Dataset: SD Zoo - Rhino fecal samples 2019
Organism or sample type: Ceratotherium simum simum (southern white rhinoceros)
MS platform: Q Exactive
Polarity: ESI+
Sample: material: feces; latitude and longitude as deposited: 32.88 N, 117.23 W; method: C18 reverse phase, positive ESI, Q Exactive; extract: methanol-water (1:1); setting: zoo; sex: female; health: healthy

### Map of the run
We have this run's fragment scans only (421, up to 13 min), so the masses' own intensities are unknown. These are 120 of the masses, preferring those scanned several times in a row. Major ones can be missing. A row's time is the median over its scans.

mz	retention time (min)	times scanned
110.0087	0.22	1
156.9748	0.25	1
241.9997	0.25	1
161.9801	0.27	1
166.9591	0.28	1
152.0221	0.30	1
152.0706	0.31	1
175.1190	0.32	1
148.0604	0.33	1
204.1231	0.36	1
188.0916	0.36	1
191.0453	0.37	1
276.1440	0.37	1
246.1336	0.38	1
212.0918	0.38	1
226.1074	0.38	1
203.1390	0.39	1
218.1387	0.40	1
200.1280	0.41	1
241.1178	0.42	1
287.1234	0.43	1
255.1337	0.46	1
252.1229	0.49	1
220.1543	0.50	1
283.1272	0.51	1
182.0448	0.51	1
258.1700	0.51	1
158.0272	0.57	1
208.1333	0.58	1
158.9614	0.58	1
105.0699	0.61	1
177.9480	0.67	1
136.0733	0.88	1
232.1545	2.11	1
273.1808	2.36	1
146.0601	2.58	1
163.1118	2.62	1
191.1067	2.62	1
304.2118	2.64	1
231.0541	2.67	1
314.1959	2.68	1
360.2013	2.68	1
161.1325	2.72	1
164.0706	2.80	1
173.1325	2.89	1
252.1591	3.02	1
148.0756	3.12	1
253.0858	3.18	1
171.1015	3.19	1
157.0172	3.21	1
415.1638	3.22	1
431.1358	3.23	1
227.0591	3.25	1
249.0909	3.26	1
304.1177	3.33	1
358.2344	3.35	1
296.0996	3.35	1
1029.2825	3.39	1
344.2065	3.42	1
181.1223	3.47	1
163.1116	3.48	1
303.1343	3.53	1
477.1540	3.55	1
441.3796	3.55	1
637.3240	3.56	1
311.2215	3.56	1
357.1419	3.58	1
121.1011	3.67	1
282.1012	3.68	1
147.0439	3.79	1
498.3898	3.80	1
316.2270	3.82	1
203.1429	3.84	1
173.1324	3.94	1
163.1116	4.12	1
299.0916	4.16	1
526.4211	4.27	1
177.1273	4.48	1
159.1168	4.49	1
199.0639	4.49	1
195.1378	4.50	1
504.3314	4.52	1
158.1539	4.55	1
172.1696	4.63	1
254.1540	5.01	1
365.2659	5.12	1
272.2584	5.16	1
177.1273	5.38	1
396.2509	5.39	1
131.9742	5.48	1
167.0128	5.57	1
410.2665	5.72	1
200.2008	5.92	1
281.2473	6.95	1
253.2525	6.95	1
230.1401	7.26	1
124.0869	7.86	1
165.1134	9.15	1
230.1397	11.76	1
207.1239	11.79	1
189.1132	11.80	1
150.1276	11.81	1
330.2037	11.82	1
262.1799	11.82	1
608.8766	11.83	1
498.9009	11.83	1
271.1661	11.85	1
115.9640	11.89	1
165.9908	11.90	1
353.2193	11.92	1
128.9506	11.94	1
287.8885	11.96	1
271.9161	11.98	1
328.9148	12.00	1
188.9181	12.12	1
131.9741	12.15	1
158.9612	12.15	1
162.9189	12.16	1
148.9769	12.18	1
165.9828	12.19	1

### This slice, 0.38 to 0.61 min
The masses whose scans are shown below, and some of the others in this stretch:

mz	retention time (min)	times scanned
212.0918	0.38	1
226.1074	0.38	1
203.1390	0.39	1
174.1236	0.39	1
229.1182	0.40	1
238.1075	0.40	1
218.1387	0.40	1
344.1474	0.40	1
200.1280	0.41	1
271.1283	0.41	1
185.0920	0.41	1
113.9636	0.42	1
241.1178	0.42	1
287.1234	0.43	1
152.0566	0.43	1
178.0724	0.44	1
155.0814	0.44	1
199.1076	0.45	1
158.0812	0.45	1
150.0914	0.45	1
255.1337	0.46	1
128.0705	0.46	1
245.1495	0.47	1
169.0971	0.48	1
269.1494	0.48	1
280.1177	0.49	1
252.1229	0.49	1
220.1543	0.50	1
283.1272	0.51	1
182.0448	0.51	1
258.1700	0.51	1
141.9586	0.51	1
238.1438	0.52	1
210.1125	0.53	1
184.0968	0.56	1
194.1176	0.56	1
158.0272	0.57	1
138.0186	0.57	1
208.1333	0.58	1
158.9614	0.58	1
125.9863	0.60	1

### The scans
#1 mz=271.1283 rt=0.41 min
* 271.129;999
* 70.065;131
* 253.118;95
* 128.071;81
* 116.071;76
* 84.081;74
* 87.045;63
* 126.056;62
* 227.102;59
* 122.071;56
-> Precursor loses H2O to 253.118. Best ion formula, uncertain: C12H19N2O5+. A better scan would help confirm this.

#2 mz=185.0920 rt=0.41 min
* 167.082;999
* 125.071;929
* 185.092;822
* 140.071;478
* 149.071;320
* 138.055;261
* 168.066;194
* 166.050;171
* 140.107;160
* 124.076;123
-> Assigned product ions: 167.082 C8H11N2O2+, 149.071 C8H9N2O+, 140.071 C7H10NO2+, 125.071 C6H9N2O+. Composition C8H13N2O3+; not identified further.

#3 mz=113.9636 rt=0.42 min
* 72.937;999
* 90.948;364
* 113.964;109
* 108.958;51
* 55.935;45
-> Probably not a sample metabolite as such: iron adduct ion, FeC2H4NO+.

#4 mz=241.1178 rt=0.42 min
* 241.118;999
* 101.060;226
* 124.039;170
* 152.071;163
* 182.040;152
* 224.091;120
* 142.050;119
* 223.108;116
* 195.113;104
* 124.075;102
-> Fragments: 124.039 C6H6NO2+, 101.060 C5H9O2+. Composition C11H17N2O4+; not identified further.

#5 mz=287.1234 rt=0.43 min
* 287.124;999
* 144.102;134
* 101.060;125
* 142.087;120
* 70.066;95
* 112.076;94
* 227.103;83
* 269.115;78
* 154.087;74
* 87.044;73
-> Precursor loses C2H4O2 to 227.103. Fragment formulas: 144.102 C7H14NO2+, 101.060 C5H9O2+. Best ion formula, uncertain: C12H19N2O6+.

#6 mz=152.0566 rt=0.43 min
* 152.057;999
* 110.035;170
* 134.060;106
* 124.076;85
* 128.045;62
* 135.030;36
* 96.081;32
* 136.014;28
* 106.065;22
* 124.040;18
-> Precursor loses NH3 to 135.030. Composition C5H6N5O+; not identified further.

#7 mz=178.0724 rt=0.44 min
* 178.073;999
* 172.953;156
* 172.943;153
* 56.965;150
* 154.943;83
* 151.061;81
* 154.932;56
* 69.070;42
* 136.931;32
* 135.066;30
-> Precursor loses HCN to 151.061, HNCO to 135.066. Best ion formula, uncertain: C7H8N5O+. This ion alone may not settle the call.

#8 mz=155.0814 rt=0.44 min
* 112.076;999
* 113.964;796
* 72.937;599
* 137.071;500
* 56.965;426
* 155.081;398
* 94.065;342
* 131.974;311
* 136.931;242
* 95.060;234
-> Precursor loses H2O to 137.071, HNCO to 112.076, C2H4O2 to 95.060. Fragment formulas: 137.071 C7H9N2O+, 112.076 C6H10NO+, 94.065 C6H8N+. Composition C7H11N2O2+; not identified further.

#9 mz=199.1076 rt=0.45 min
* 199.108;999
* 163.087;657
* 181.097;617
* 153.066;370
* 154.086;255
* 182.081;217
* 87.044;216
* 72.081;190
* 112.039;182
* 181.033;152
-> Fragments: 182.081 C9H12NO3+, 181.097 C9H13N2O2+, 163.087 C9H11N2O+, 154.086 C8H12NO2+, 153.066 C7H9N2O2+, 87.044 C4H7O2+. Composition C9H15N2O3+; not identified further.

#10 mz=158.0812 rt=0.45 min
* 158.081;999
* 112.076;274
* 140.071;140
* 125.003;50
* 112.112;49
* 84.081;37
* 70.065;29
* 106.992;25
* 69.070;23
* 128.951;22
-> Precursor loses H2O to 140.071, CH2O2 to 112.076, C2H2O3 to 84.081. C7H12NO3+; most likely C7H11NO3 as [M+H]+. No structure assigned.

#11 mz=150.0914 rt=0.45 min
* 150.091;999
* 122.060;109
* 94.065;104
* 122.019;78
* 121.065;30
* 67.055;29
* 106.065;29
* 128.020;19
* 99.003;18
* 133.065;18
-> Fragments: 122.060 C7H8NO+, 94.065 C6H8N+. Composition C9H12NO+; not identified further.

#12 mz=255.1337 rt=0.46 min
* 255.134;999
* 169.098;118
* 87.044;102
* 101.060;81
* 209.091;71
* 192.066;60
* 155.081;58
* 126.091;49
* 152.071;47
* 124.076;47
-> Peaks explained: 169.098 C8H13N2O2+, 101.060 C5H9O2+, 87.044 C4H7O2+. Composition C12H19N2O4+; not identified further.
Structure candidates for C12H18N2O4 [M+H]+, most likely first:
  CCCCNc1c(NCCCC(=O)O)c(=O)c1=O 13%
  Cc1ncc(CO)c(CNCCCC(=O)O)c1O 5%
  not listed 82%

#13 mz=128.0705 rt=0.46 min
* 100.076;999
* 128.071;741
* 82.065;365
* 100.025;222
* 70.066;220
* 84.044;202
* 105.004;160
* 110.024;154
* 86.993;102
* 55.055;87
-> Composition C6H10NO2+; not identified further.
Structure candidates, most likely first:
  Allysine, NC(CCCC=O)C(=O)O as [M+H-H2O]+ 5%
  4-amino-5-oxohexanoic acid, CC(=O)C(N)CCC(=O)O as [M+H-H2O]+ 4%
  8-oxa-3-azabicyclo[3.2.1]octan-2-one, O=C1NCC2CCC1O2 as [M+H]+ 4%
  5-oxo-leucine, CC(C=O)CC(N)C(=O)O as [M+H-H2O]+ 4%
  not listed 83%

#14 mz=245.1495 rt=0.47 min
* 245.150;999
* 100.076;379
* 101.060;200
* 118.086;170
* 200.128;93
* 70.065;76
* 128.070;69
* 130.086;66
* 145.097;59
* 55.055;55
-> Fragment formulas: 200.128 C10H18NO3+, 128.070 C6H10NO2+, 118.086 C5H12NO2+, 101.060 C5H9O2+, 100.076 C5H10NO+, 70.065 C4H8N+. Composition C11H21N2O4+; not identified further. Likely class: Carboxylic acids and derivatives.

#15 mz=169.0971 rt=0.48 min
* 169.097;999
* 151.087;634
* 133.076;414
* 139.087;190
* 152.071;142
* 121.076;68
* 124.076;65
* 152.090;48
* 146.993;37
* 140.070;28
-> Assigned ions: 152.071 C8H10NO2+, 151.087 C8H11N2O+, 139.087 C7H11N2O+, 133.076 C8H9N2+. Composition C8H13N2O2+; not identified further.

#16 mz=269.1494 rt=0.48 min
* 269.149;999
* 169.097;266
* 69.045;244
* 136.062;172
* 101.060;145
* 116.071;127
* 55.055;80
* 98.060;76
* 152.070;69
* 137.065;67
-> Best ion formula, uncertain: C13H21N2O4+. A better scan would help confirm this.

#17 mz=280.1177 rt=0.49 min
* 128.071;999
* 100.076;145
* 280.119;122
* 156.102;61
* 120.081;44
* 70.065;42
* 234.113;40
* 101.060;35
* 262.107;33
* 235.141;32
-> Peaks explained: 156.102 C8H14NO2+, 128.071 C6H10NO2+, 120.081 C8H10N+, 100.076 C5H10NO+, 70.065 C4H8N+. C14H18NO5+; most likely C14H17NO5 as [M+H]+. No structure assigned.

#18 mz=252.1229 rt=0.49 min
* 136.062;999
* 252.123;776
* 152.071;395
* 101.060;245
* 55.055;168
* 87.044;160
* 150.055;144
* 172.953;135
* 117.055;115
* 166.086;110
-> C13H18NO4+; most likely C13H17NO4 as [M+H]+. No structure assigned. A better scan would help confirm this.

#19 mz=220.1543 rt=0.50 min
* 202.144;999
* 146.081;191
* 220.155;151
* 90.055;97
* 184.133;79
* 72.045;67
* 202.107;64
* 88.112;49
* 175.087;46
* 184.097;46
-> Fragment formulas: 202.144 C10H20NO3+, 184.133 C10H18NO2+, 146.081 C6H12NO3+, 90.055 C3H8NO2+. C10H22NO4+; most likely C10H21NO4 as [M+H]+. No structure assigned.

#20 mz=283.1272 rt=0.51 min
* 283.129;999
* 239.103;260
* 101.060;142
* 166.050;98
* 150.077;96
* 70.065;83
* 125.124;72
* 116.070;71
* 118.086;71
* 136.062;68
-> Small ions: 150.077 C6H8N5+, 118.086 C5H12NO2+, 116.070 C5H10NO2+, 101.060 C5H9O2+, 70.065 C4H8N+.

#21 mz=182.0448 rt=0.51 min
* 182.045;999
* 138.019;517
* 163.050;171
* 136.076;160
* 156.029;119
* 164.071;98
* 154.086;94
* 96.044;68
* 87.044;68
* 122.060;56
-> Precursor loses C3H2O3 to 96.044. Assigned product ions: 156.029 C6H6NO4+, 138.019 C6H4NO3+, 96.044 C5H6NO+. Best ion formula, uncertain: C8H8NO4+.

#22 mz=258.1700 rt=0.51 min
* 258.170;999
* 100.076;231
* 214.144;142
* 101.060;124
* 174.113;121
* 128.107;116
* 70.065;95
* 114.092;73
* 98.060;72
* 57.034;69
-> Peaks explained: 214.144 C11H20NO3+, 174.113 C8H16NO3+, 101.060 C5H9O2+, 100.076 C5H10NO+. Composition C13H24NO4+; not identified further.

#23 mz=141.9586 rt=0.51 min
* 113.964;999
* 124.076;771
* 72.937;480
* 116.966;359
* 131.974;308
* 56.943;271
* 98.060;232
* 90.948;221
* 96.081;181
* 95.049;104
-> Probably not a sample metabolite as such: iron adduct ion, FeC3H4NO2+.

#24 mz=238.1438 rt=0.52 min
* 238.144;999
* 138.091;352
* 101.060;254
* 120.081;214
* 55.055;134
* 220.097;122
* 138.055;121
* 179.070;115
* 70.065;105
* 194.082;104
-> Fragment formulas: 179.070 C10H11O3+, 138.091 C8H12NO+, 138.055 C7H8NO2+, 120.081 C8H10N+, 101.060 C5H9O2+, 55.055 C4H7+. Composition C13H20NO3+; not identified further.
Structure candidates for C13H19NO3 [M+H]+, most likely first:
  7-Angelylretronecine, CC=C(C)C(=O)OC1CCN2CC=C(CO)C12 38%
  CC=C(C)C(=O)OCC1=CCN2CCC(O)C12 7%
  CC=C(C)C(=O)OCC1=CCN2CC(O)CC12 6%
  CC=C(C)C(=O)OC1CC2C(CO)=CCN2C1 5%
  not listed 44%

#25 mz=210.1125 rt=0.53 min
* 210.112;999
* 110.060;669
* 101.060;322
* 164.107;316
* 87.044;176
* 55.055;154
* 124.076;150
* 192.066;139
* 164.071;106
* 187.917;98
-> Fragment formulas: 164.107 C10H14NO+, 110.060 C6H8NO+, 101.060 C5H9O2+, 87.044 C4H7O2+. C11H16NO3+; most likely C11H15NO3 as [M+H]+. No structure assigned.

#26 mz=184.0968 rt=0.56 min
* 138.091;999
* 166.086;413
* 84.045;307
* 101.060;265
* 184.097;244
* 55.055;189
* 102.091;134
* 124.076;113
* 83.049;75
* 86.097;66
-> Assigned ions: 166.086 C9H12NO2+, 138.091 C8H12NO+. Composition C9H14NO3+; not identified further.

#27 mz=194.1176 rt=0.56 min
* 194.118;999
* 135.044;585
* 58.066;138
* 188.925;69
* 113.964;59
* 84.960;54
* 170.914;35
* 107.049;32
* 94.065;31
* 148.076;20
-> Precursor loses C3H9N to 135.044. Assigned product ions: 135.044 C8H7O2+, 107.049 C7H7O+, 58.066 C3H8N+. Tentatively (4-carboxyphenyl)methyl-trimethylazanium, C[N+](C)(C)Cc1ccc(C(=O)O)cc1 (C11H16NO2, [M]+).
Structure candidates for C11H16NO2 [M]+, most likely first:
  (4-carboxyphenyl)methyl-trimethylazanium, C[N+](C)(C)Cc1ccc(C(=O)O)cc1 55%
  (3-carboxyphenyl)methyl-trimethylazanium, C[N+](C)(C)Cc1cccc(C(=O)O)c1 6%
  not listed 39%

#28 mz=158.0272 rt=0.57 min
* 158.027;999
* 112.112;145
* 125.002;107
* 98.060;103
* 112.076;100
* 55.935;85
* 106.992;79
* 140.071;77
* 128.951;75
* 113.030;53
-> Best ion formula, uncertain: C6H8NO2S+. This spectrum alone may not be enough to confirm it.

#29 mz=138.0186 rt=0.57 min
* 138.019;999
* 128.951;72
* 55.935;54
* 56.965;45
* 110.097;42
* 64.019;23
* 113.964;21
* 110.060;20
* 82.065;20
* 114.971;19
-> Precursor loses C2H2O3 to 64.019. Best ion formula, uncertain: C6H4NO3+. May be an in-source fragment.

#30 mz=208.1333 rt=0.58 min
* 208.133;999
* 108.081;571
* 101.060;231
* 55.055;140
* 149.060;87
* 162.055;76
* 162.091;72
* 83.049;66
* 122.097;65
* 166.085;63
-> Assigned ions: 162.091 C10H12NO+, 149.060 C9H9O2+, 108.081 C7H10N+, 101.060 C5H9O2+, 83.049 C5H7O+, 55.055 C4H7+. Composition C12H18NO2+; not identified further.

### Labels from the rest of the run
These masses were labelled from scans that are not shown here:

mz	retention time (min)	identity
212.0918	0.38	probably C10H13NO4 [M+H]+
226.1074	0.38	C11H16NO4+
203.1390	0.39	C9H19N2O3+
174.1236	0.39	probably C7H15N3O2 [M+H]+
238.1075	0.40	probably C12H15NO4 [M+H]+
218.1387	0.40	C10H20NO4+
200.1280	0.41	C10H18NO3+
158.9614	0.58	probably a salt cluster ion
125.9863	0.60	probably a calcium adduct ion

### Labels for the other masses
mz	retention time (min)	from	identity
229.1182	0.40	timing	probably [M+NH4]+ of the molecule that gives 212.0918 (C10H13NO4)
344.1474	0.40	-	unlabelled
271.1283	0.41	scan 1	tentatively C12H19N2O5+
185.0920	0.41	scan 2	C8H13N2O3+
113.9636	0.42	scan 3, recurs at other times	probably an iron adduct ion (perhaps background, or a peak's tail)
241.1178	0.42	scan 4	C11H17N2O4+
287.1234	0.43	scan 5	tentatively C12H19N2O6+
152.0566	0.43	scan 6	probably C5H6N5O+
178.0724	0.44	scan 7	tentatively C7H8N5O+
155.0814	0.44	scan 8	probably C7H11N2O2+
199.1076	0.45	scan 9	C9H15N2O3+
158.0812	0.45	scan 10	probably C7H11NO3 [M+H]+
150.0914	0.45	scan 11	C9H12NO+
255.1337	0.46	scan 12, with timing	probably [M+NH4]+ of the molecule that gives 238.1075 (C12H15NO4)
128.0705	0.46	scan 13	C6H10NO2+
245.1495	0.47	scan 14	C11H21N2O4+
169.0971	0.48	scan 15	C8H13N2O2+
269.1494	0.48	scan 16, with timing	probably [M+NH4]+ of the molecule that gives 252.1229 (C13H17NO4)
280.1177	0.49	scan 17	probably C14H17NO5 [M+H]+
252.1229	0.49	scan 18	probably C13H17NO4 [M+H]+
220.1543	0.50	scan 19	probably C10H21NO4 [M+H]+
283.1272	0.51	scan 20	unlabelled
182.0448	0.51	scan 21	tentatively C8H8NO4+
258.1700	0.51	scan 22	C13H24NO4+
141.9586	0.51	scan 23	probably an iron adduct ion
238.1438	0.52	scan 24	C13H20NO3+
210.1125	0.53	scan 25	probably C11H15NO3 [M+H]+
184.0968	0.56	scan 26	C9H14NO3+
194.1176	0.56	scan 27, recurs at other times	tentatively (4-carboxyphenyl)methyl-trimethylazanium, C11H16NO2 [M]+, usually a lab contaminant (perhaps background, or a peak's tail)
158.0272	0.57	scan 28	tentatively C6H8NO2S+
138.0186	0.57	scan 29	tentatively C6H4NO3+
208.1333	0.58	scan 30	C12H18NO2+

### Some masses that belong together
- At 0.38 min, 2 masses probably come from one molecule, C10H13NO4: 212.0918 [M+H]+ and 229.1182 [M+NH4]+.
- At 0.40 min, 2 masses probably come from one molecule, C12H15NO4: 238.1075 [M+H]+ and 255.1337 [M+NH4]+.
- At 0.49 min, 2 masses probably come from one molecule, C13H17NO4: 252.1229 [M+H]+ and 269.1494 [M+NH4]+.